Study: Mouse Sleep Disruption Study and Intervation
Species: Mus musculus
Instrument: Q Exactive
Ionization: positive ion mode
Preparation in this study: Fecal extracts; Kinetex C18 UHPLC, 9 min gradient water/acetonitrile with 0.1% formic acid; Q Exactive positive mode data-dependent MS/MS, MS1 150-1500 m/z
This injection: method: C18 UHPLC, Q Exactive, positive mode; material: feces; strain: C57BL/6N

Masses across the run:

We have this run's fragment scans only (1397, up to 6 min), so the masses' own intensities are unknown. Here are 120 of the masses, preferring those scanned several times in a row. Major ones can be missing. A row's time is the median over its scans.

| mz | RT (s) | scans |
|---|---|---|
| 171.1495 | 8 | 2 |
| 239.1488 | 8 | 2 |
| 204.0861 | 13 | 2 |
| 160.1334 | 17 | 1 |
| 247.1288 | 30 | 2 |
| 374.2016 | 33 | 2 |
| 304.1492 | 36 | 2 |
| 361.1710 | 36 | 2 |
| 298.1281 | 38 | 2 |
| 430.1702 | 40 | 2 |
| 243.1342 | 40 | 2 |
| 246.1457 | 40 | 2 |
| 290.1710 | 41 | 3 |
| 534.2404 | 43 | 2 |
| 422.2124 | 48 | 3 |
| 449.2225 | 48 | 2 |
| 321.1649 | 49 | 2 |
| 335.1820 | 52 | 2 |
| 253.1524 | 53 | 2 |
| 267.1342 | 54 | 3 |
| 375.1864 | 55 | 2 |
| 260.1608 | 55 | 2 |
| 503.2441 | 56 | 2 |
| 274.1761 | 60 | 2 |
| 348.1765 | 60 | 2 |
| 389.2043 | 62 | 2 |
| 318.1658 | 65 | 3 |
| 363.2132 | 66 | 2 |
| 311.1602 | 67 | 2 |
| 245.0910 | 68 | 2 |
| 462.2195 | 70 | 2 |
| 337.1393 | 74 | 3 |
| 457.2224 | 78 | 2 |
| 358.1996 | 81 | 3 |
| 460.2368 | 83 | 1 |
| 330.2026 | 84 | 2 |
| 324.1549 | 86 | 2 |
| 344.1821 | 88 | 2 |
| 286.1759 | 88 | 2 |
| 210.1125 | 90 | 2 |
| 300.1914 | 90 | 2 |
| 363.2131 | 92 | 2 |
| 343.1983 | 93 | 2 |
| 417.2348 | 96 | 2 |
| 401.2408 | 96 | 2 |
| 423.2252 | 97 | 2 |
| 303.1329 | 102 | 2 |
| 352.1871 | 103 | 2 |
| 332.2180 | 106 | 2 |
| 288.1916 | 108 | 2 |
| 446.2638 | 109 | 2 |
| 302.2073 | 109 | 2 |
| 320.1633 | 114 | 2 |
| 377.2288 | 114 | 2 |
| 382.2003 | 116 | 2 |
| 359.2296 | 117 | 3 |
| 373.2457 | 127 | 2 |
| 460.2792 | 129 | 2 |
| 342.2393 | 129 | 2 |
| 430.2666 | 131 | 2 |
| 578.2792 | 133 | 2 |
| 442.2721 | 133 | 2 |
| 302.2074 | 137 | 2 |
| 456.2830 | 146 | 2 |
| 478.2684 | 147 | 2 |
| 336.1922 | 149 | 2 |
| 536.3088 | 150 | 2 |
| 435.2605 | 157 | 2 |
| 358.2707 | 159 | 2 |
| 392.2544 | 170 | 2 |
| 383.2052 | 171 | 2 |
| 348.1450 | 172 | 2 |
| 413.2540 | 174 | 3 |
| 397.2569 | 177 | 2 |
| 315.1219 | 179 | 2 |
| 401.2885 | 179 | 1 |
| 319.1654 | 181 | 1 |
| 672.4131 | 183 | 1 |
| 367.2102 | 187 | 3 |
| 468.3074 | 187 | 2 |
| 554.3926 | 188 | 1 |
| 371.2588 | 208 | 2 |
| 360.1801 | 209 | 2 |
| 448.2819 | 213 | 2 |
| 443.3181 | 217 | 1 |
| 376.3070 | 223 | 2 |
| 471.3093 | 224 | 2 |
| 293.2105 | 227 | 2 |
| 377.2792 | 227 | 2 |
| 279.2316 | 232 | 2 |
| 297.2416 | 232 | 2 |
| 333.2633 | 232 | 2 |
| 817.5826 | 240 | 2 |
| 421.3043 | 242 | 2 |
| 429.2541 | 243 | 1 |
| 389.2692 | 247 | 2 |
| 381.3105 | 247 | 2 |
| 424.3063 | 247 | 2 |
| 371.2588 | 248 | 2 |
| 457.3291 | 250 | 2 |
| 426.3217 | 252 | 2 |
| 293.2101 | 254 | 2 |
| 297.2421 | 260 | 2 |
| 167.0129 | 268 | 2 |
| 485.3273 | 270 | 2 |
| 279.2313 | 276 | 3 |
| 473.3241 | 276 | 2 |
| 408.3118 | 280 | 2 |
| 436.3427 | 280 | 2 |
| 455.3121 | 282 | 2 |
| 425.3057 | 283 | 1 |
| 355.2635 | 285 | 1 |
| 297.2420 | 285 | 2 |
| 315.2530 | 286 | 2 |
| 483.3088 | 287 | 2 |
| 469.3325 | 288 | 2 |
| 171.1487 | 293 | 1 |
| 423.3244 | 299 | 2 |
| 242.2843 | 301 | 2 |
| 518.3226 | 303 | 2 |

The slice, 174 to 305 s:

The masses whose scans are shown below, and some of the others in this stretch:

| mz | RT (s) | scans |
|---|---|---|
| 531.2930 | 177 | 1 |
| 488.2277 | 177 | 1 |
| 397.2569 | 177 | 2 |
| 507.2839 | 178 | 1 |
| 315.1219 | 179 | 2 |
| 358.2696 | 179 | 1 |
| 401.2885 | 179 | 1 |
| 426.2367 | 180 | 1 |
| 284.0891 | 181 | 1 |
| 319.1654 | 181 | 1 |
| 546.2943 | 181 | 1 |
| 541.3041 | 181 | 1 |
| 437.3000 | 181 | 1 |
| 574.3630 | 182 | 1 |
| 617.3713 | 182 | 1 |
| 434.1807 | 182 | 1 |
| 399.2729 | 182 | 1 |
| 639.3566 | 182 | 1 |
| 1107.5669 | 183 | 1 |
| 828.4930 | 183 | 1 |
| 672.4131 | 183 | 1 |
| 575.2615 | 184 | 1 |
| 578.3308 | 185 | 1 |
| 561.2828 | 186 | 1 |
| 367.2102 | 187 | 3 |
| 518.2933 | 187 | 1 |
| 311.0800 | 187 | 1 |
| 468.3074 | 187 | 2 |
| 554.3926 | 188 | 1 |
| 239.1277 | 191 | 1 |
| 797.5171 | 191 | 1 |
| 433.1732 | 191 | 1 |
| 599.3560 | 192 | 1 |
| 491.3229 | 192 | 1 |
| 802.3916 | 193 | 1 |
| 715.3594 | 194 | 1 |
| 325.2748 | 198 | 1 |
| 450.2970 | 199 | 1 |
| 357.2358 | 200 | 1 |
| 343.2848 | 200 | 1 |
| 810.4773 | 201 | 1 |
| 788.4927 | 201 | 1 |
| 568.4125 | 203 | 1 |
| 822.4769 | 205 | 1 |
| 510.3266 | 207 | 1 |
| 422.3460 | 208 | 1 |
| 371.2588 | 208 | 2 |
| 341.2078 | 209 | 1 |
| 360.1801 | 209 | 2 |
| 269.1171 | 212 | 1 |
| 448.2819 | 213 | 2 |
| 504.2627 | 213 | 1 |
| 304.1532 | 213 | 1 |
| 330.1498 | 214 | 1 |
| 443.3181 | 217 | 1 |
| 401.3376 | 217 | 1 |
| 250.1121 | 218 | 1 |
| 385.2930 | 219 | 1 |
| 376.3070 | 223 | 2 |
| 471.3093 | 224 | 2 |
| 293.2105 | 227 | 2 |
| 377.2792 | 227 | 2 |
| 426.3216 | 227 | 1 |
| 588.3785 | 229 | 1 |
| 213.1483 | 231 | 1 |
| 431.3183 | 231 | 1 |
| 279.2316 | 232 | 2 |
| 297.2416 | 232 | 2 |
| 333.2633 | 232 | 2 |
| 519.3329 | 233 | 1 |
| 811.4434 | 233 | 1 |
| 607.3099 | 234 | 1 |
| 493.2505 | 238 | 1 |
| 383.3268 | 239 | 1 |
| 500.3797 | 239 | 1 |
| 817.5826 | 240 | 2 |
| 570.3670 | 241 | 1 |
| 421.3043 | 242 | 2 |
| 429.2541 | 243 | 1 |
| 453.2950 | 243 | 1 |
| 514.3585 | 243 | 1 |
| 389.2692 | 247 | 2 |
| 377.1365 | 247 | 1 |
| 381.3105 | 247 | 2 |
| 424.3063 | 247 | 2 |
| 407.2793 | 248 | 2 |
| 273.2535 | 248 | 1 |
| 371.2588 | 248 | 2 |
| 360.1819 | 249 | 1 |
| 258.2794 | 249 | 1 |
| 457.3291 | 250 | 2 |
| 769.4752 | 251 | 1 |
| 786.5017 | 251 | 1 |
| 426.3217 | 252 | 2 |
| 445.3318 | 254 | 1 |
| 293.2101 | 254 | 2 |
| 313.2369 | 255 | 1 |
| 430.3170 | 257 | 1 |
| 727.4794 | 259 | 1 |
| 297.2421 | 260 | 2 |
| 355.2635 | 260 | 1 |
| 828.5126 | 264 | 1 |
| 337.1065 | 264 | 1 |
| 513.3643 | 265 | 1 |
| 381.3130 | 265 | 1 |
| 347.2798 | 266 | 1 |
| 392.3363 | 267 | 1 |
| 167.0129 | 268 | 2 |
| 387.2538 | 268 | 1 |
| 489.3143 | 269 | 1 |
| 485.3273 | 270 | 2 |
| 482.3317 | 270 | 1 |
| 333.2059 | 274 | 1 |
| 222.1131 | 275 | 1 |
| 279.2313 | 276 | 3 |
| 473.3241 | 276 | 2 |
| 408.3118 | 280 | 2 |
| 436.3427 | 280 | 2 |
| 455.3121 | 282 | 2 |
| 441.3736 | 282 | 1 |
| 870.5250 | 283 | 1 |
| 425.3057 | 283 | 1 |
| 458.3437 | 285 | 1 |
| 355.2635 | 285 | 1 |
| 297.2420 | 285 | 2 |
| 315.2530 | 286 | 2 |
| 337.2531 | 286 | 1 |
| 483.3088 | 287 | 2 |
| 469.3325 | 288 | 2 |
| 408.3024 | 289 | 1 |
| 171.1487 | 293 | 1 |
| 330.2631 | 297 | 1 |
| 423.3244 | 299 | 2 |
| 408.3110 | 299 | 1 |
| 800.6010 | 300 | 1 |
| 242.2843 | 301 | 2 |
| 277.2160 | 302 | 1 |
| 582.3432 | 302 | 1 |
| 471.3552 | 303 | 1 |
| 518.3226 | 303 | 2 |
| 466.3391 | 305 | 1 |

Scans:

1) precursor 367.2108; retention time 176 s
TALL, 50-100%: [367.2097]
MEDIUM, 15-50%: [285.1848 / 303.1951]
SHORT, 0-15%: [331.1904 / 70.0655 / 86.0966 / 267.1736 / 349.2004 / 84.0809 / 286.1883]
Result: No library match. No formula scored well. Precursor loses H2O to 349.2004, 2 H2O to 331.1904, CH2O2 + H2O to 303.1951. Low-mass fragments fit 86.0966 C5H12N+, 84.0809 C5H10N+, 70.0655 C4H8N+.

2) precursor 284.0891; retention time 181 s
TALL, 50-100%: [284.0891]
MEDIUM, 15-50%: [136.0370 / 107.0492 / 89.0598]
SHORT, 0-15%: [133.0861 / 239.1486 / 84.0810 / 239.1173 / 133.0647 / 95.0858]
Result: Best ion formula, uncertain: C11H14N3O6+. May be an in-source fragment. Estimated probability 0.80.
Fragment ions:
  m/z 284.0891 precursor
  m/z 133.0647 C9H9O+
  m/z 107.0492 C7H7O+
  m/z 95.0858 C7H11+
  m/z 89.0598 C4H9O2+
  m/z 84.0810 C5H10N+

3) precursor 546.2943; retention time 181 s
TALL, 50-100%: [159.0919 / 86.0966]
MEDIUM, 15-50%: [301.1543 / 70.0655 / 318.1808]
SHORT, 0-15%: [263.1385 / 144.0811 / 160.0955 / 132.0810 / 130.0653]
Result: C27H40N5O7+; most likely C27H39N5O7 as [M+H]+. No structure assigned. Estimated probability 0.98. Class: Polypeptides.
Fragment ions:
  m/z 318.1808 C17H24N3O3+
  m/z 301.1543 C17H21N2O3+
  m/z 263.1385 C14H19N2O3+
  m/z 159.0919 C10H11N2+
  m/z 144.0811 C10H10N+
  m/z 132.0810 C9H10N+
  m/z 130.0653 C9H8N+
  m/z 86.0966 C5H12N+
  m/z 70.0655 C4H8N+

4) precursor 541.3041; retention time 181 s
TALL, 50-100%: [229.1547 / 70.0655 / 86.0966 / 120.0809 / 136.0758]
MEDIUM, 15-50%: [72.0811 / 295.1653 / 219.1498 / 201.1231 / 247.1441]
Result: C29H41N4O6+; most likely C29H40N4O6 as [M+H]+. No structure assigned. A better scan would help confirm this. Estimated probability 0.84.
Fragment ions:
  m/z 295.1653 C15H23N2O4+
  m/z 247.1441 C14H19N2O2+
  m/z 229.1547 C11H21N2O3+
  m/z 219.1498 C13H19N2O+
  m/z 201.1231 C9H17N2O3+
  m/z 136.0758 C8H10NO+
  m/z 86.0966 C5H12N+
  m/z 72.0811 C4H10N+
  m/z 70.0655 C4H8N+
Structure candidates for C29H40N4O6 [M+H]+, most likely first:
  CCC(C)C(NC(=O)C(Cc1ccc(O)cc1)NC(=O)C(Cc1ccccc1)NC(=O)C(N)C(C)C)C(=O)O (in silico): 10%
  none of these: 90%

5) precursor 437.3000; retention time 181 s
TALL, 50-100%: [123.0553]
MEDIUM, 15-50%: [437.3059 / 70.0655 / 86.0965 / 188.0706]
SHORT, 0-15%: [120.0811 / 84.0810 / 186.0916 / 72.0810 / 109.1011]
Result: Best ion formula, uncertain: C24H41N2O5+. A better scan would help confirm this. Estimated probability 0.66.
Fragment ions:
  m/z 437.3059 precursor
  m/z 188.0706 C11H10NO2+
  m/z 186.0916 C12H12NO+
  m/z 123.0553 C6H7N2O+
  m/z 109.1011 C8H13+
  m/z 86.0965 C5H12N+
  m/z 84.0810 C5H10N+
  m/z 72.0810 C4H10N+
  m/z 70.0655 C4H8N+

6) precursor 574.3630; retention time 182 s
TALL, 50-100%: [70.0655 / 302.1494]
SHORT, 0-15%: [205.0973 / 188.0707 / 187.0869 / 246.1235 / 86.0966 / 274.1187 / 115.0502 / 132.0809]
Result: Ion formula C27H52N5O6S+; adduct and structure open. Estimated probability 0.93. Class: Carboxylic acids and derivatives. A better scan would help confirm this.
Fragment ions:
  m/z 246.1235 C13H16N3O2+
  m/z 205.0973 C11H13N2O2+
  m/z 188.0707 C11H10NO2+
  m/z 187.0869 C11H11N2O+
  m/z 132.0809 C9H10N+
  m/z 115.0502 C4H7N2O2+
  m/z 86.0966 C5H12N+
  m/z 70.0655 C4H8N+

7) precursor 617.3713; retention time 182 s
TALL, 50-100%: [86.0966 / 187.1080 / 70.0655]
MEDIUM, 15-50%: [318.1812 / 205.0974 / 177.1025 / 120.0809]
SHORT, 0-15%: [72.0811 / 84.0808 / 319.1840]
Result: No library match. No formula scored well. Low-mass fragments fit 86.0966 C5H12N+, 84.0808 C5H10N+, 72.0811 C4H10N+, 70.0655 C4H8N+.

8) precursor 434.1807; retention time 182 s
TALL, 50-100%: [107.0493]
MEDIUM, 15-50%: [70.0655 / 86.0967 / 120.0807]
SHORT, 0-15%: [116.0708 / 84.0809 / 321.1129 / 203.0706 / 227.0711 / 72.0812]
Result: Ion formula C22H28NO8+; adduct and structure open. A better scan would help confirm this. Estimated probability 0.94.
Fragment ions:
  m/z 321.1129 C20H17O4+
  m/z 227.0711 C14H11O3+
  m/z 203.0706 C12H11O3+
  m/z 107.0493 C7H7O+

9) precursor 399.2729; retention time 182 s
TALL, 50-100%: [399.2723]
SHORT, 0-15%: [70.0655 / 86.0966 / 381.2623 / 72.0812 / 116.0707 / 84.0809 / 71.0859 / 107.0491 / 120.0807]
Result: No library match. No formula scored well. Precursor loses H2O to 381.2623. Low-mass fragments fit 116.0707 C5H10NO2+, 86.0966 C5H12N+, 84.0809 C5H10N+, 72.0812 C4H10N+, 71.0859 C5H11+, 70.0655 C4H8N+.

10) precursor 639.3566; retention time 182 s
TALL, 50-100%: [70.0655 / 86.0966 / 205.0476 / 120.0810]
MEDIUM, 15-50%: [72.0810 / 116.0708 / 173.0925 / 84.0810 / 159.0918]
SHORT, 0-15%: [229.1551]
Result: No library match. No formula scored well. Low-mass fragments fit 173.0925 C7H13N2O3+, 159.0918 C10H11N2+, 116.0708 C5H10NO2+, 86.0966 C5H12N+, 84.0810 C5H10N+, 72.0810 C4H10N+, 70.0655 C4H8N+.

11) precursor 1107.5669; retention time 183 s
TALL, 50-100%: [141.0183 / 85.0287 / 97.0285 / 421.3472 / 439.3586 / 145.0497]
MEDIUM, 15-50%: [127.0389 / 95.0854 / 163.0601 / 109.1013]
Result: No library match. No formula scored well. Low-mass fragments fit 109.1013 C8H13+, 95.0854 C7H11+, 85.0287 C4H5O2+.

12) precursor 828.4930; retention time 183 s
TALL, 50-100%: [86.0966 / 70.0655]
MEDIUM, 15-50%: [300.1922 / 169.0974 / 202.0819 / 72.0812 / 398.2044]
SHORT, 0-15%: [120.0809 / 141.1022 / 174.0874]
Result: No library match. No formula scored well. Low-mass fragments fit 174.0874 C6H12N3O3+, 86.0966 C5H12N+, 72.0812 C4H10N+, 70.0655 C4H8N+.

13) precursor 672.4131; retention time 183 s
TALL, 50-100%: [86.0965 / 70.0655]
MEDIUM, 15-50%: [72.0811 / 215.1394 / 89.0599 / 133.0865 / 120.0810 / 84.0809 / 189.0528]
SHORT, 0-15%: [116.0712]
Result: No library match. No formula scored well. Low-mass fragments fit 133.0865 C6H13O3+, 116.0712 C5H10NO2+, 89.0599 C4H9O2+, 86.0965 C5H12N+, 84.0809 C5H10N+, 72.0811 C4H10N+, 70.0655 C4H8N+.

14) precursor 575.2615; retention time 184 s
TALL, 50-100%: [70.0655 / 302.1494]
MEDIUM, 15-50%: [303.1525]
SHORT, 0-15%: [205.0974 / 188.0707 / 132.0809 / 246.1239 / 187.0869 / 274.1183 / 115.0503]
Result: Ion formula C30H35N6O6+; adduct and structure open. Estimated probability 0.98.
Fragment ions:
  m/z 302.1494 C16H20N3O3+
  m/z 274.1183 C14H16N3O3+
  m/z 246.1239 C13H16N3O2+
  m/z 205.0974 C11H13N2O2+
  m/z 188.0707 C11H10NO2+
  m/z 187.0869 C11H11N2O+
  m/z 132.0809 C9H10N+
  m/z 115.0503 C4H7N2O2+
  m/z 70.0655 C4H8N+

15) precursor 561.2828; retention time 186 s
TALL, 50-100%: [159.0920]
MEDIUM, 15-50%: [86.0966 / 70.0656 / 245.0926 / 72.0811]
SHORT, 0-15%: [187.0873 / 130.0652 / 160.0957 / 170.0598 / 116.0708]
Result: C30H37N6O5+; most likely C30H36N6O5 as [M+H]+. No structure assigned. Estimated probability 0.96.
Fragment ions:
  m/z 245.0926 C13H13N2O3+
  m/z 187.0873 C11H11N2O+
  m/z 170.0598 C11H8NO+
  m/z 159.0920 C10H11N2+
  m/z 130.0652 C9H8N+
  m/z 116.0708 C5H10NO2+
  m/z 86.0966 C5H12N+
  m/z 72.0811 C4H10N+
  m/z 70.0656 C4H8N+

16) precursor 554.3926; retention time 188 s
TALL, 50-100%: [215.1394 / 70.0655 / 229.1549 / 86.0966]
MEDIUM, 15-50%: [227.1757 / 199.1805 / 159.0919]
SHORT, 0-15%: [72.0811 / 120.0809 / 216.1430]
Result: C28H52N5O6+; most likely C28H51N5O6 as [M+H]+. No structure assigned. Estimated probability 0.97.
Fragment ions:
  m/z 229.1549 C11H21N2O3+
  m/z 227.1757 C12H23N2O2+
  m/z 215.1394 C10H19N2O3+
  m/z 199.1805 C11H23N2O+
  m/z 159.0919 C10H11N2+
  m/z 86.0966 C5H12N+
  m/z 72.0811 C4H10N+
  m/z 70.0655 C4H8N+

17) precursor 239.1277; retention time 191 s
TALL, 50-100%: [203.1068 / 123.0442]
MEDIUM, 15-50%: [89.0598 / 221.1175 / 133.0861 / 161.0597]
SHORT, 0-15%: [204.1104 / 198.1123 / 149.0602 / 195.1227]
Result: C13H19O4+; most likely C13H18O4 as [M+H]+. No structure assigned. Estimated probability 0.93.
Fragment ions:
  m/z 221.1175 C13H17O3+
  m/z 203.1068 C13H15O2+
  m/z 161.0597 C10H9O2+
  m/z 149.0602 C9H9O2+
  m/z 133.0861 C6H13O3+
  m/z 123.0442 C7H7O2+
  m/z 89.0598 C4H9O2+

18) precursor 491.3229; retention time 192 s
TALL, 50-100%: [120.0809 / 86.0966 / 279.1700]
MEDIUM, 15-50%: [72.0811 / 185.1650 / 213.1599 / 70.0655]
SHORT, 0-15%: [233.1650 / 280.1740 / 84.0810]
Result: C26H43N4O5+; most likely C26H42N4O5 as [M+H]+. No structure assigned. Estimated probability 0.97. Class: Polypeptides.
Fragment ions:
  m/z 279.1700 C15H23N2O3+
  m/z 233.1650 C14H21N2O+
  m/z 213.1599 C11H21N2O2+
  m/z 185.1650 C10H21N2O+
  m/z 86.0966 C5H12N+
  m/z 84.0810 C5H10N+
  m/z 72.0811 C4H10N+
  m/z 70.0655 C4H8N+

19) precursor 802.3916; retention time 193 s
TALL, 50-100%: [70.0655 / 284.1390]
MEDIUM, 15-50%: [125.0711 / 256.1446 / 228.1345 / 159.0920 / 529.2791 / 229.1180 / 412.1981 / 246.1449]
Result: C40H52N9O9+; most likely C40H51N9O9 as [M+H]+. No structure assigned. Estimated probability 0.91.
Fragment ions:
  m/z 284.1390 C16H18N3O2+
  m/z 256.1446 C15H18N3O+
  m/z 246.1449 C10H20N3O4+
  m/z 229.1180 C10H17N2O4+
  m/z 228.1345 C10H18N3O3+
  m/z 159.0920 C10H11N2+
  m/z 125.0711 C6H9N2O+
  m/z 70.0655 C4H8N+
Structure candidates for C40H51N9O9 [M+H]+, most likely first:
  CC(C)C(NC(=O)C(CCC(N)=O)NC(=O)C(Cc1c[nH]c2ccccc12)NC(=O)C1CCCN1C(=O)C(Cc1c[nH]c2ccccc12)NC(=O)C(N)CO)C(=O)O (in silico): 12%
  none of these: 88%

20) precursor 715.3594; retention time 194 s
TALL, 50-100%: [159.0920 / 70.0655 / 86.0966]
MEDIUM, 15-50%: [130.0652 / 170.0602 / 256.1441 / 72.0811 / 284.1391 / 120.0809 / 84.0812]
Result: C37H47N8O7+; most likely C37H46N8O7 as [M+H]+. No structure assigned. Estimated probability 0.96.
Fragment ions:
  m/z 284.1391 C16H18N3O2+
  m/z 256.1441 C15H18N3O+
  m/z 170.0602 C11H8NO+
  m/z 159.0920 C10H11N2+
  m/z 130.0652 C9H8N+
  m/z 86.0966 C5H12N+
  m/z 84.0812 C5H10N+
  m/z 72.0811 C4H10N+
  m/z 70.0655 C4H8N+

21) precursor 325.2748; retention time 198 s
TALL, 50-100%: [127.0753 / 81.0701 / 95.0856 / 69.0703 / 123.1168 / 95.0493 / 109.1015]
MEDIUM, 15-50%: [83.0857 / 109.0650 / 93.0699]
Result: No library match. No formula scored well. Low-mass fragments fit 123.1168 C9H15+, 109.1015 C8H13+, 109.0650 C7H9O+, 95.0856 C7H11+, 95.0493 C6H7O+, 93.0699 C7H9+, 83.0857 C6H11+, 81.0701 C6H9+, 69.0703 C5H9+.

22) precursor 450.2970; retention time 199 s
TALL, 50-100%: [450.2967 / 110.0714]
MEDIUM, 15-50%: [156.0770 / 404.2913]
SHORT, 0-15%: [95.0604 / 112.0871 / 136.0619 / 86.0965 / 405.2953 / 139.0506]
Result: C24H40N3O5+; most likely C24H39N3O5 as [M+H]+. No structure assigned. Estimated probability 0.75.
Fragment ions:
  m/z 450.2967 precursor
  m/z 404.2913 C23H38N3O3+
  m/z 156.0770 C6H10N3O2+
  m/z 139.0506 C6H7N2O2+
  m/z 112.0871 C5H10N3+
  m/z 110.0714 C5H8N3+
  m/z 95.0604 C5H7N2+
  m/z 86.0965 C5H12N+

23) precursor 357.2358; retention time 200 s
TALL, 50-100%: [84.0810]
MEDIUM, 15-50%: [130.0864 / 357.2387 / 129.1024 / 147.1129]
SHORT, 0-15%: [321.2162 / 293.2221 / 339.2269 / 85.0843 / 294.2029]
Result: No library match. Formula candidates: C14H29N8O3+ 0.11. Low-mass fragments fit 147.1129 C6H15N2O2+, 130.0864 C6H12NO2+, 129.1024 C6H13N2O+, 84.0810 C5H10N+.

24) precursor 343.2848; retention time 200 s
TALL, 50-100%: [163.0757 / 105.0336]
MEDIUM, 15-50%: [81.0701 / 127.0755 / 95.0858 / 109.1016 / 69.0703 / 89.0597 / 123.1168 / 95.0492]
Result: Ion C20H39O4+; neutral C20H38O4, RDBE 2; structure open.
Fragment ions:
  m/z 127.0755 C7H11O2+
  m/z 123.1168 C9H15+
  m/z 109.1016 C8H13+
  m/z 105.0336 C7H5O+
  m/z 95.0858 C7H11+
  m/z 95.0492 C6H7O+
  m/z 81.0701 C6H9+
  m/z 69.0703 C5H9+

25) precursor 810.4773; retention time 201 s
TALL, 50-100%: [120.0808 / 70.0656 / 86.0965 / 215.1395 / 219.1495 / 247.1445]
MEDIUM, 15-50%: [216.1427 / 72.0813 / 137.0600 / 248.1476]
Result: C40H65N7NaO9+; most likely C40H65N7O9 as [M+Na]+. No structure assigned. This ion alone may not settle the call. Estimated probability 0.88.
Fragment ions:
  m/z 247.1445 C14H19N2O2+
  m/z 219.1495 C13H19N2O+
  m/z 216.1427 C6H19N5NaO2+
  m/z 215.1395 C10H19N2O3+
  m/z 137.0600 C8H9O2+
  m/z 86.0965 C5H12N+
  m/z 72.0813 C4H10N+
  m/z 70.0656 C4H8N+

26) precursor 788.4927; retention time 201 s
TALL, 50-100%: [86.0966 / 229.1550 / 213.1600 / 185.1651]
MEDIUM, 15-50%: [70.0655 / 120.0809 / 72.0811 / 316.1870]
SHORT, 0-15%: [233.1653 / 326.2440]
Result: Elutes with scan 25, and the two masses fit one molecule, C40H65N7O9, as [M+Na]+ there and [M+H]+ here. So this ion is probably C40H66N7O9+.
Fragment ions:
  m/z 326.2440 C17H32N3O3+
  m/z 233.1653 C14H21N2O+
  m/z 229.1550 C11H21N2O3+
  m/z 213.1600 C11H21N2O2+
  m/z 185.1651 C10H21N2O+
  m/z 86.0966 C5H12N+
  m/z 72.0811 C4H10N+
  m/z 70.0655 C4H8N+

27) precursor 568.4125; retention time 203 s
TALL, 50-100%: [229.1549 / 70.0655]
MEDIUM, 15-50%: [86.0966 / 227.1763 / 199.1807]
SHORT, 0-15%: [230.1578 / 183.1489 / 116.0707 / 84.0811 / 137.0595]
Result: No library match. Formula candidates: C34H54N3O4+ 0.09. Low-mass fragments fit 116.0707 C5H10NO2+, 86.0966 C5H12N+, 84.0811 C5H10N+, 70.0655 C4H8N+.

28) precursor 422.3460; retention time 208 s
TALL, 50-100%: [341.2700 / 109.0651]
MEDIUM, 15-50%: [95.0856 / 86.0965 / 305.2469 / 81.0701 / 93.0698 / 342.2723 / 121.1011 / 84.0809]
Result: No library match. Formula candidates: C22H48NO6+ 0.20. Low-mass fragments fit 121.1011 C9H13+, 109.0651 C7H9O+, 95.0856 C7H11+, 93.0698 C7H9+, 86.0965 C5H12N+, 84.0809 C5H10N+, 81.0701 C6H9+.

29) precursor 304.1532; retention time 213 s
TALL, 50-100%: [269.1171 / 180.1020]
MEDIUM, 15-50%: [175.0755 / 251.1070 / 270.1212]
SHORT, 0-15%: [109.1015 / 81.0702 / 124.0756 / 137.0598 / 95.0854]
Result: Ion formula C17H22NO4+; adduct and structure open. Estimated probability 1.00.
Fragment ions:
  m/z 269.1171 C17H17O3+
  m/z 251.1070 C17H15O2+
  m/z 180.1020 C10H14NO2+
  m/z 175.0755 C11H11O2+
  m/z 137.0598 C8H9O2+
  m/z 109.1015 C8H13+
  m/z 95.0854 C7H11+
  m/z 81.0702 C6H9+

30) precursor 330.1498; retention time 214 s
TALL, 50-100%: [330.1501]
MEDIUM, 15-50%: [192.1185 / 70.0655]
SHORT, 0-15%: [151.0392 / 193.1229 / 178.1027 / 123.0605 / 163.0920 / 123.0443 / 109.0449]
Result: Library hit: Paroxetine; C19H20FNO3; [M+H]+; Fc1ccc(C2CCNCC2COc2ccc3c(c2)OCO3)cc1.
Fragment ions:
  m/z 330.1501 precursor
  m/z 192.1185 C12H15FN+ from *CC1CNCCC1c1ccc(F)cc1
  m/z 178.1027 C11H13FN+ from *C1CNCCC1c1ccc(F)cc1
  m/z 163.0920 C11H12F+
  m/z 151.0392 C8H7O3+ from *COc1ccc2c(c1)OCO2
  m/z 123.0605 C8H8F+
  m/z 123.0443 C7H7O2+ from *c1ccc2c(c1)OCO2
  m/z 109.0449 C7H6F+ fluorobenzyl
  m/z 70.0655 C4H8N+

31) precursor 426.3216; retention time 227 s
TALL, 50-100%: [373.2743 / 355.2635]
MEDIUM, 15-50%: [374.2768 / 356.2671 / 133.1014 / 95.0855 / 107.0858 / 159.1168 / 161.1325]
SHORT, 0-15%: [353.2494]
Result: Ion formula C24H44NO5+; adduct and structure open. Estimated probability 1.00.
Fragment ions:
  m/z 373.2743 C24H37O3+
  m/z 355.2635 C24H35O2+
  m/z 161.1325 C12H17+
  m/z 159.1168 C12H15+
  m/z 133.1014 C10H13+
  m/z 107.0858 C8H11+
  m/z 95.0855 C7H11+

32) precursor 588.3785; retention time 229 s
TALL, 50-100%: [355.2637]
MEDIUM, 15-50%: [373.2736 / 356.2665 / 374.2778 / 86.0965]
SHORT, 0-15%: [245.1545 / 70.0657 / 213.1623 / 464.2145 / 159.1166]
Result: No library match. No formula scored well. Low-mass fragments fit 86.0965 C5H12N+, 70.0657 C4H8N+.

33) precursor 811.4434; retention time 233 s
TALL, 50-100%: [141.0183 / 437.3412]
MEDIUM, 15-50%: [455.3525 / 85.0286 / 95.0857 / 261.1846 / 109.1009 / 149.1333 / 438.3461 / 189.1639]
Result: [M+H]+ of C42H66O15: Spinasaponin B, CC1(C)CCC2(C(=O)O)CCC3(C)C(=CCC4C5(C)CCC(OC6OC(C(=O)O)C(O)C(OC7OC(CO)C(O)C(O)C7O)C6O)C(C)(CO)C5CCC43C)C2C1, or an isomer much like it. Estimated probability 0.91. Class: Prenol lipids.
Fragment ions:
  m/z 455.3525 C30H47O3+
  m/z 437.3412 C30H45O2+
  m/z 261.1846 C17H25O2+
  m/z 189.1639 C14H21+
  m/z 149.1333 C11H17+
  m/z 141.0183 C6H5O4+
  m/z 109.1009 C8H13+
  m/z 95.0857 C7H11+
  m/z 85.0286 C4H5O2+

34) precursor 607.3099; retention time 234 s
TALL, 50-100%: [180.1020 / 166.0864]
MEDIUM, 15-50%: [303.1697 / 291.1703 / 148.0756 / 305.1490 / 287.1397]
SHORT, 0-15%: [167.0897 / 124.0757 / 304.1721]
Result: Ion formula C33H43N4O7+; adduct and structure open. Estimated probability 0.97. Class: Tetrapyrroles and derivatives.
Fragment ions:
  m/z 305.1490 C16H21N2O4+
  m/z 303.1697 C17H23N2O3+
  m/z 291.1703 C16H23N2O3+
  m/z 287.1397 C16H19N2O3+
  m/z 180.1020 C10H14NO2+
  m/z 166.0864 C9H12NO2+
  m/z 148.0756 C9H10NO+
  m/z 124.0757 C7H10NO+

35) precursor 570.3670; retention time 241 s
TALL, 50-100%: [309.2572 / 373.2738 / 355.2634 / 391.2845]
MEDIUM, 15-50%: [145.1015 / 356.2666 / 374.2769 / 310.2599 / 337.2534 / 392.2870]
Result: C30H52NO9+; most likely C30H48O9 as [M+NH4]+. No structure assigned. Estimated probability 0.98. Class: Steroids and steroid derivatives.
Fragment ions:
  m/z 391.2845 C24H39O4+
  m/z 373.2738 C24H37O3+
  m/z 309.2572 C23H33+
  m/z 145.1015 C11H13+

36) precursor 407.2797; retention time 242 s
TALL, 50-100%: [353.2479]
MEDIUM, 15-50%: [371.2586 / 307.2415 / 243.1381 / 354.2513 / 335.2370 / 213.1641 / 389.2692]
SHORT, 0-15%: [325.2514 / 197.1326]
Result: C24H38O5, seen as [M+H]+. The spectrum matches 3-alpha-7-beta-12-keto, CC(CCC(=O)O)C1CCC2C3C(O)CC4CC(O)CCC4(C)C3CC(=O)C12C (MSI level 2).
Fragment ions:
  m/z 389.2692 C24H37O4+
  m/z 371.2586 C24H35O3+
  m/z 353.2479 C24H33O2+
  m/z 335.2370 C24H31O+
  m/z 325.2514 C23H33O+
  m/z 307.2415 C23H31+
  m/z 213.1641 C16H21+
  m/z 197.1326 C15H17+

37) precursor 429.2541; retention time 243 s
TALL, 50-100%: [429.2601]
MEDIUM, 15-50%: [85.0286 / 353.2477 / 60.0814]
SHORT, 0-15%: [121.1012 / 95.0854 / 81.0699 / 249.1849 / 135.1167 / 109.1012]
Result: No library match. Formula candidates: C28H33N2O2+ 0.40. Low-mass fragments fit 135.1167 C10H15+, 121.1012 C9H13+, 109.1012 C8H13+, 95.0854 C7H11+, 85.0286 C4H5O2+, 81.0699 C6H9+, 60.0814 C3H10N+.

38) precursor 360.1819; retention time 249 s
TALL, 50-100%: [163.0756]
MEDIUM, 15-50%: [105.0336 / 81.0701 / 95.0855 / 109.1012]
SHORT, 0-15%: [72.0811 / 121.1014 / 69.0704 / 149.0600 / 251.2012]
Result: C20H26NO5+; most likely C20H22O5 as [M+NH4]+. No structure assigned. Estimated probability 0.94.
Fragment ions:
  m/z 163.0756 C10H11O2+
  m/z 149.0600 C9H9O2+
  m/z 121.1014 C9H13+
  m/z 109.1012 C8H13+
  m/z 105.0336 C7H5O+
  m/z 95.0855 C7H11+
  m/z 81.0701 C6H9+
  m/z 69.0704 C5H9+

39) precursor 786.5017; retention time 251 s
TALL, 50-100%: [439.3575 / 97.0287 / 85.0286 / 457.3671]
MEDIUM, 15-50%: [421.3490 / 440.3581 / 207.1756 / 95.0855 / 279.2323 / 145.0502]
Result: C41H72NO13+; most likely C41H68O13 as [M+NH4]+. No structure assigned. Estimated probability 0.98.
Fragment ions:
  m/z 457.3671 C30H49O3+
  m/z 439.3575 C30H47O2+
  m/z 421.3490 C30H45O+
  m/z 279.2323 C18H31O2+
  m/z 207.1756 C14H23O+
  m/z 145.0502 C6H9O4+
  m/z 97.0287 C5H5O2+
  m/z 95.0855 C7H11+
  m/z 85.0286 C4H5O2+

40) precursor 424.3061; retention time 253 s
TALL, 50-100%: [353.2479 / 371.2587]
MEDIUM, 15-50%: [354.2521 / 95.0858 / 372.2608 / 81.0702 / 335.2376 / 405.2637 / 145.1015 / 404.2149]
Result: Appears at about the same time as scan 36, and together they fit one molecule, C24H38O5, as [M+H]+ there and [M+NH4]+ here. The ion is then C24H42NO5+.
Fragment ions:
  m/z 371.2587 C24H35O3+
  m/z 353.2479 C24H33O2+
  m/z 335.2376 C24H31O+
  m/z 145.1015 C11H13+
  m/z 95.0858 C7H11+
  m/z 81.0702 C6H9+
Structure candidates for C24H38O5 [M+NH4]+, most likely first:
  3beta,7alpha,12alpha-Trihydroxychol-5-en-24-oic Acid, CC(CCC(=O)O)C1CCC2C3C(O)C=C4CC(O)CCC4(C)C3CC(O)C12C: 13%
  CC(CCC(=O)O)C1CCC2C3CCC4CC(O)CC(=O)C4(C)C3CC(O)C12C: 3%
  none of these: 84%

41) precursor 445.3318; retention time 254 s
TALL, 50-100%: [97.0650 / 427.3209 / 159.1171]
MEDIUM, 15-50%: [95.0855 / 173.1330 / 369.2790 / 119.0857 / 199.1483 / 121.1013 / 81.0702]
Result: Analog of Alisol B 23-acetate (CC(=O)OC(CC(C)C1=C2CC(O)C3C4(C)CCC(=O)C(C)(C)C4CCC3(C)C2(C)CC1)C1OC1(C)C); mass difference -70.0419, -C4H6O. Formula C28H44O4, [M+H]+. Treat the relationship as a lead only.
Fragment ions:
  m/z 199.1483 C15H19+
  m/z 173.1330 C13H17+
  m/z 159.1171 C12H15+
  m/z 121.1013 C9H13+
  m/z 119.0857 C9H11+
  m/z 97.0650 C6H9O+
  m/z 95.0855 C7H11+
  m/z 81.0702 C6H9+

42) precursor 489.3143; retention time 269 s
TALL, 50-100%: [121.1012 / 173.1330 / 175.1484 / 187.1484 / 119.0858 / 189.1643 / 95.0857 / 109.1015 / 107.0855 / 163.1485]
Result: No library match. Formula candidates: C28H45N2O3S+ 0.29; C36H41O+ 0.16. Low-mass fragments fit 173.1330 C13H17+, 163.1485 C12H19+, 121.1012 C9H13+, 119.0858 C9H11+, 109.1015 C8H13+, 107.0855 C8H11+, 95.0857 C7H11+.

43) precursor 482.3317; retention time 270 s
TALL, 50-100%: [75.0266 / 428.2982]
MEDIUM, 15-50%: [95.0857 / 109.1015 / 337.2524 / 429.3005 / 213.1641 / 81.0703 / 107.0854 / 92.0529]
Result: C27H48NO4S+; most likely C27H47NO4S as [M+H]+. No structure assigned. Estimated probability 0.93.
Fragment ions:
  m/z 428.2982 C27H42NOS+
  m/z 337.2524 C24H33O+
  m/z 213.1641 C16H21+
  m/z 109.1015 C8H13+
  m/z 107.0854 C8H11+
  m/z 95.0857 C7H11+
  m/z 92.0529 C3H10NS+
  m/z 81.0703 C6H9+
  m/z 75.0266 C3H7S+
Structure candidates for C27H47NO4S [M+H]+, most likely first:
  CSCCNC(=O)CCC(C)C1CCC2C3C(O)CC4CC(O)CCC4(C)C3CC(O)C12C: 45%
  CSCCNC(=O)CCC(C)C1CCC2C3C(O)C(O)C4CC(O)CCC4(C)C3CCC12C: 14%
  CSCCNC(=O)CCC(C)C1C(O)CC2C3C(O)CC4CC(O)CCC4(C)C3CCC21C (in silico): 3%
  none of these: 38%

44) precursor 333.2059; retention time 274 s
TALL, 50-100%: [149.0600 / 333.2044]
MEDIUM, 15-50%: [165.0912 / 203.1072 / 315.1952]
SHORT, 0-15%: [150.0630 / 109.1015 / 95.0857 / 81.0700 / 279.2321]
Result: Ion formula C20H29O4+; adduct and structure open. Estimated probability 0.99.
Fragment ions:
  m/z 333.2044 precursor
  m/z 315.1952 C20H27O3+
  m/z 203.1072 C13H15O2+
  m/z 165.0912 C10H13O2+
  m/z 149.0600 C9H9O2+
  m/z 109.1015 C8H13+
  m/z 95.0857 C7H11+
  m/z 81.0700 C6H9+

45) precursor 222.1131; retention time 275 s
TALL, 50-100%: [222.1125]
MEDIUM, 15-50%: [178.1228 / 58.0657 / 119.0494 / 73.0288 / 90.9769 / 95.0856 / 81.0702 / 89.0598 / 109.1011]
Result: Best ion formula, uncertain: C12H16NO3+. Estimated probability 0.61.
Fragment ions:
  m/z 222.1125 precursor
  m/z 178.1228 C11H16NO+
  m/z 119.0494 C8H7O+
  m/z 109.1011 C8H13+
  m/z 95.0856 C7H11+
  m/z 81.0702 C6H9+
  m/z 73.0288 C3H5O2+
  m/z 58.0657 C3H8N+

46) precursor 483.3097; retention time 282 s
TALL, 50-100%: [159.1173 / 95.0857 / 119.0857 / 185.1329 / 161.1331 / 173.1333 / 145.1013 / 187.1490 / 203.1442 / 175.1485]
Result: Ion formula C30H43O5+; adduct and structure open. Estimated probability 0.99.
Fragment ions:
  m/z 203.1442 C14H19O+
  m/z 187.1490 C14H19+
  m/z 185.1329 C14H17+
  m/z 175.1485 C13H19+
  m/z 173.1333 C13H17+
  m/z 161.1331 C12H17+
  m/z 159.1173 C12H15+
  m/z 145.1013 C11H13+
  m/z 119.0857 C9H11+
  m/z 95.0857 C7H11+

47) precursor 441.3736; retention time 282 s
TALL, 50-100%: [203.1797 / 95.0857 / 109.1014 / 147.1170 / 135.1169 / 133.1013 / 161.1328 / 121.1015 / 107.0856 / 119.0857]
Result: Ion formula C30H49O2+; adduct and structure open. Estimated probability 1.00.
Fragment ions:
  m/z 203.1797 C15H23+
  m/z 161.1328 C12H17+
  m/z 147.1170 C11H15+
  m/z 135.1169 C10H15+
  m/z 133.1013 C10H13+
  m/z 121.1015 C9H13+
  m/z 119.0857 C9H11+
  m/z 109.1014 C8H13+
  m/z 107.0856 C8H11+
  m/z 95.0857 C7H11+

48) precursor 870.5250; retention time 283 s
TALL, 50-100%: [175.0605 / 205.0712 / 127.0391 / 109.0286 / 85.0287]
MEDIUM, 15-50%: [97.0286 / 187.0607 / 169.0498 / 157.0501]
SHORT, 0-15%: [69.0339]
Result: C45H76NO15+; most likely C45H72O15 as [M+NH4]+. No structure assigned. Estimated probability 0.91.
Fragment ions:
  m/z 205.0712 C8H13O6+
  m/z 187.0607 C8H11O5+
  m/z 175.0605 C7H11O5+
  m/z 169.0498 C8H9O4+
  m/z 157.0501 C7H9O4+
  m/z 127.0391 C6H7O3+
  m/z 109.0286 C6H5O2+
  m/z 97.0286 C5H5O2+
  m/z 85.0287 C4H5O2+
  m/z 69.0339 C4H5O+

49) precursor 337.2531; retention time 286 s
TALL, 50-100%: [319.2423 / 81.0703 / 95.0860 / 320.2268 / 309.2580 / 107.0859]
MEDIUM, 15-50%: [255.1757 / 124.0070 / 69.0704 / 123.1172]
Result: Best ion formula, uncertain: C24H33O+. Estimated probability 0.55.
Fragment ions:
  m/z 319.2423 C24H31+
  m/z 309.2580 C23H33+
  m/z 255.1757 C18H23O+
  m/z 123.1172 C9H15+
  m/z 107.0859 C8H11+
  m/z 95.0860 C7H11+
  m/z 81.0703 C6H9+
  m/z 69.0704 C5H9+

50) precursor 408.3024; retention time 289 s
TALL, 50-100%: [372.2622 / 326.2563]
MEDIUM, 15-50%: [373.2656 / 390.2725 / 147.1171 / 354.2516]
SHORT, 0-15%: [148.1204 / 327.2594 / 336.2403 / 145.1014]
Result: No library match. No formula scored well. Low-mass fragments fit 147.1171 C11H15+, 145.1014 C11H13+.

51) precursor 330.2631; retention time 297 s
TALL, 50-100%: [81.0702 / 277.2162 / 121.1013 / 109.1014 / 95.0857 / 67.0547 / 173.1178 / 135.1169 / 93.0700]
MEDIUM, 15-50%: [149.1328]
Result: C18H36NO4+; most likely C18H32O4 as [M+NH4]+. No structure assigned. A better scan would help confirm this. Estimated probability 0.81.
Fragment ions:
  m/z 277.2162 C18H29O2+
  m/z 173.1178 C9H17O3+
  m/z 149.1328 C11H17+
  m/z 135.1169 C10H15+
  m/z 121.1013 C9H13+
  m/z 109.1014 C8H13+
  m/z 95.0857 C7H11+
  m/z 93.0700 C7H9+
  m/z 81.0702 C6H9+
  m/z 67.0547 C5H7+

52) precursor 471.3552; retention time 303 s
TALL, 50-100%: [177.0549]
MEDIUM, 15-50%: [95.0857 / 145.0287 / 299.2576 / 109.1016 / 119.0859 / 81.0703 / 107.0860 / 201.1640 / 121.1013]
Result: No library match. No formula scored well. Low-mass fragments fit 121.1013 C9H13+, 119.0859 C9H11+, 109.1016 C8H13+, 107.0860 C8H11+, 95.0857 C7H11+, 81.0703 C6H9+.

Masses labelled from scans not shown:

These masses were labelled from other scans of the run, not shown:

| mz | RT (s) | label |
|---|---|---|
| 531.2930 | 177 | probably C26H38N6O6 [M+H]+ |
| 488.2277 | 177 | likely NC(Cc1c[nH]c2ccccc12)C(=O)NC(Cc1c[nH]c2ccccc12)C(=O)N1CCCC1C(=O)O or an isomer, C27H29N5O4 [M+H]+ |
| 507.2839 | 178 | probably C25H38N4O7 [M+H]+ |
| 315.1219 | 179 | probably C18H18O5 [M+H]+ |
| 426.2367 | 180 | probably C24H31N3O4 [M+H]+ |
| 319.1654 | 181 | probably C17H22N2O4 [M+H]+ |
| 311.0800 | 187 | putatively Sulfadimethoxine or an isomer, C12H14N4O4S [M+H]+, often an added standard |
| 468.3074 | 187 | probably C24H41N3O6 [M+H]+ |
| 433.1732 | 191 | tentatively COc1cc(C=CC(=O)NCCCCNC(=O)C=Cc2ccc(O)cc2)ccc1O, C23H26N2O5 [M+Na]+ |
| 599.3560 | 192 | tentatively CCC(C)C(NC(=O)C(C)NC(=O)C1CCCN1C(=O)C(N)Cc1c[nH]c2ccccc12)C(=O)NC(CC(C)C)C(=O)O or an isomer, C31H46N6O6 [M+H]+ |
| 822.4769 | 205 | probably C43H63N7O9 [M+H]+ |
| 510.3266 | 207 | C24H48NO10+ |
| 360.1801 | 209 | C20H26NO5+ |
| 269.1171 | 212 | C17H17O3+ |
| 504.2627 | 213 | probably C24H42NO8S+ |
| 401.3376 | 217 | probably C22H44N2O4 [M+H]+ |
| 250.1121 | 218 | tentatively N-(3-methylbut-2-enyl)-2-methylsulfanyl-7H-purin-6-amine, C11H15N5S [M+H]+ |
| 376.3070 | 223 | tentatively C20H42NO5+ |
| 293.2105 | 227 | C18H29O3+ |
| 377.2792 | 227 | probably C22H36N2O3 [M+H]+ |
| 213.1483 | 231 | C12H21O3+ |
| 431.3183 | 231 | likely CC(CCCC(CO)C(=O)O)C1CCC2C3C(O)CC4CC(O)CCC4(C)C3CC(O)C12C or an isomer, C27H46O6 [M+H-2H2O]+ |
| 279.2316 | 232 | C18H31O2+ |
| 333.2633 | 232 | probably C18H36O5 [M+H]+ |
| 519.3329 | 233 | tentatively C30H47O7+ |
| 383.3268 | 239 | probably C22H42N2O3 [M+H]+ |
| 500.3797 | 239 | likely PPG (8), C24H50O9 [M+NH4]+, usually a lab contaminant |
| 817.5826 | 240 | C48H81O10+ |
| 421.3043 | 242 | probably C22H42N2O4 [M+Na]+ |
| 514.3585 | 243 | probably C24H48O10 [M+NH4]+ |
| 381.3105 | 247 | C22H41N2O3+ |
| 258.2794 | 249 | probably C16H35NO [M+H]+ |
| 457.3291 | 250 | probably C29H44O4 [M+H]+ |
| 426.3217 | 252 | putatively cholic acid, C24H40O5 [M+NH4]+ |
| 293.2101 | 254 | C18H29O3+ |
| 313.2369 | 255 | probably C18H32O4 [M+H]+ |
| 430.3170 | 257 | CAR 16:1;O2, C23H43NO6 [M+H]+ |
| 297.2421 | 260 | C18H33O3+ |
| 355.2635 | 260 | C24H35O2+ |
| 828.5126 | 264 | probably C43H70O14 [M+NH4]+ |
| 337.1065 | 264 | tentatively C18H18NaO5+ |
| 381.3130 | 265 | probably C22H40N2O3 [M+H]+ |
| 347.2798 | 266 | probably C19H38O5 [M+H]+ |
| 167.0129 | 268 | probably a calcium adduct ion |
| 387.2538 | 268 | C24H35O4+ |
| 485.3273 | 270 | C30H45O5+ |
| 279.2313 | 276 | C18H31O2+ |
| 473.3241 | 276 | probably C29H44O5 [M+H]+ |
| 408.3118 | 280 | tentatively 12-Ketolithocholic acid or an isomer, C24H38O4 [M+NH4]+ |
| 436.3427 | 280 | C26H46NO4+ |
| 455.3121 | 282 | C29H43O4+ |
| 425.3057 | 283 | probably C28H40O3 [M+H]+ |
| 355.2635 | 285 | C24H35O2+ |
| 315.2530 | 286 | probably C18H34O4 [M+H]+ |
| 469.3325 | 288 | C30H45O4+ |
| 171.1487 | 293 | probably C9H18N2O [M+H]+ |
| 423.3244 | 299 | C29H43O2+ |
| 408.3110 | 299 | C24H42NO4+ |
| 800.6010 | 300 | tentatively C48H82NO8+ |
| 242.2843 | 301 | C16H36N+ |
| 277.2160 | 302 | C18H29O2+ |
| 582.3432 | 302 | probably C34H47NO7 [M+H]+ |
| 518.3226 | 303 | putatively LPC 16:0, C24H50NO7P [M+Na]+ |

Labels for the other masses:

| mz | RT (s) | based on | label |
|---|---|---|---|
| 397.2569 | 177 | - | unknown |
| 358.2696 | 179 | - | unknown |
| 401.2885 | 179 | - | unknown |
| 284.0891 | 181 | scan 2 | tentatively C11H14N3O6+ |
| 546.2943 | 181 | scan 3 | probably C27H39N5O7 [M+H]+ |
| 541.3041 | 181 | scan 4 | probably C29H40N4O6 [M+H]+ |
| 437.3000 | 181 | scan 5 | tentatively C24H41N2O5+ |
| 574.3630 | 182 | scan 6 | probably C27H52N5O6S+ |
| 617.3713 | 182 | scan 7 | unknown |
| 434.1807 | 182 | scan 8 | probably C22H28NO8+ |
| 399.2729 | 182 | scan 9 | unknown |
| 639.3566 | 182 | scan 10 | unknown |
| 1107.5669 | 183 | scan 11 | unknown |
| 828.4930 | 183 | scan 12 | unknown |
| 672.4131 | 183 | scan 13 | unknown |
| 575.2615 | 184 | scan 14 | C30H35N6O6+ |
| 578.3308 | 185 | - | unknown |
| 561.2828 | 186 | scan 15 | probably C30H36N6O5 [M+H]+ |
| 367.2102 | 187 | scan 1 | unknown |
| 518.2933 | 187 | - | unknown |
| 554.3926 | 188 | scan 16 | probably C28H51N5O6 [M+H]+ |
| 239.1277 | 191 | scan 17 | probably C13H18O4 [M+H]+ |
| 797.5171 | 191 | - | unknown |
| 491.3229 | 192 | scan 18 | probably C26H42N4O5 [M+H]+ |
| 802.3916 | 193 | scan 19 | probably C40H51N9O9 [M+H]+ |
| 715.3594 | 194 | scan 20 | probably C37H46N8O7 [M+H]+ |
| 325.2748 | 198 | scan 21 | unknown |
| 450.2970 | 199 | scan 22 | probably C24H39N3O5 [M+H]+ |
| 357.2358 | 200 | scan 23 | unknown |
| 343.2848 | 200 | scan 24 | C20H39O4+ |
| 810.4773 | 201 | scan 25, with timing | probably [M+Na]+ of the molecule that gives 788.4927 (C40H65N7O9) |
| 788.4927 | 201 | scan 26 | probably C40H65N7O9 [M+H]+ |
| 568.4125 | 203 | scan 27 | unknown |
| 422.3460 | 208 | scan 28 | unknown |
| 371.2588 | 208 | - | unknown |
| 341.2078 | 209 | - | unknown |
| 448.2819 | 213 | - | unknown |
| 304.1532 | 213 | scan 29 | C17H22NO4+ |
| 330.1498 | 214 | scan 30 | putatively Paroxetine, C19H20FNO3 [M+H]+ |
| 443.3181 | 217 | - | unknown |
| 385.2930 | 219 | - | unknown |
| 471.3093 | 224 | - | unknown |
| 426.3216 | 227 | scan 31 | C24H44NO5+ |
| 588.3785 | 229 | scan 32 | unknown |
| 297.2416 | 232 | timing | probably [M+H-2H2O]+ of the molecule that gives 333.2633 (C18H36O5) |
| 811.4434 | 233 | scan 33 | Spinasaponin B or an isomer, C42H66O15 [M+H]+ |
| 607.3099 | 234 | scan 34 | C33H43N4O7+ |
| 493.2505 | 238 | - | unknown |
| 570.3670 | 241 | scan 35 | probably C30H48O9 [M+NH4]+ |
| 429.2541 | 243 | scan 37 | unknown |
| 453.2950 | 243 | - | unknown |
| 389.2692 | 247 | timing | probably [M+H-H2O]+ of the molecule that gives 407.2793 (putatively 3-alpha-7-beta-12-keto) |
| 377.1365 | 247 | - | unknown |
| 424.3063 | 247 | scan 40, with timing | probably [M+NH4]+ of the molecule that gives 407.2793 (putatively 3-alpha-7-beta-12-keto) |
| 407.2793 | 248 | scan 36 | putatively 3-alpha-7-beta-12-keto, C24H38O5 [M+H]+ |
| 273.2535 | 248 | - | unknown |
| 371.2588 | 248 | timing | probably [M+H-2H2O]+ of the molecule that gives 407.2793 (putatively 3-alpha-7-beta-12-keto) |
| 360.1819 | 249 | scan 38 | probably C20H22O5 [M+NH4]+ |
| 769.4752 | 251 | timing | probably [M+H]+ of the molecule that gives 786.5017 (C41H68O13) |
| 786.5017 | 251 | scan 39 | probably C41H68O13 [M+NH4]+ |
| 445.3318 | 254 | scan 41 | probably C28H44O4 [M+H]+ |
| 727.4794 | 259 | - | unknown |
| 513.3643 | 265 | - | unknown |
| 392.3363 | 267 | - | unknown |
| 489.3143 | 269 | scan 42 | unknown |
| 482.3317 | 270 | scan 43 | probably C27H47NO4S [M+H]+ |
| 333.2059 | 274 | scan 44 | C20H29O4+ |
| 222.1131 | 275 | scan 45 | tentatively C12H16NO3+ |
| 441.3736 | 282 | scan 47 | C30H49O2+ |
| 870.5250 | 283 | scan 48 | probably C45H72O15 [M+NH4]+ |
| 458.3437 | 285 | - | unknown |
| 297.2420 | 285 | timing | probably [M+H-H2O]+ of the molecule that gives 315.2530 (C18H34O4) |
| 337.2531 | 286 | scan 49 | tentatively C24H33O+ |
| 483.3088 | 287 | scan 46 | C30H43O5+ |
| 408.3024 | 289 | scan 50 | unknown |
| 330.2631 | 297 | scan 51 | probably C18H32O4 [M+NH4]+ |
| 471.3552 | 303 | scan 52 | unknown |
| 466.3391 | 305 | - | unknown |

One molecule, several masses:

- At 201 s, 2 masses probably come from one molecule, C40H65N7O9: 788.4927 [M+H]+ and 810.4773 [M+Na]+.
- At 232 s, 2 masses probably come from one molecule, C18H36O5: 333.2633 [M+H]+ and 297.2416 [M+H-2H2O]+.
- At 248 s, 4 masses probably come from one molecule, putatively 3-alpha-7-beta-12-keto (C24H38O5): 407.2793 [M+H]+, 424.3063 [M+NH4]+, 389.2692 [M+H-H2O]+ and 371.2588 [M+H-2H2O]+.
- At 251 s, 2 masses probably come from one molecule, C41H68O13: 786.5017 [M+NH4]+ and 769.4752 [M+H]+.
- At 286 s, 2 masses probably come from one molecule, C18H34O4: 315.2530 [M+H]+ and 297.2420 [M+H-H2O]+.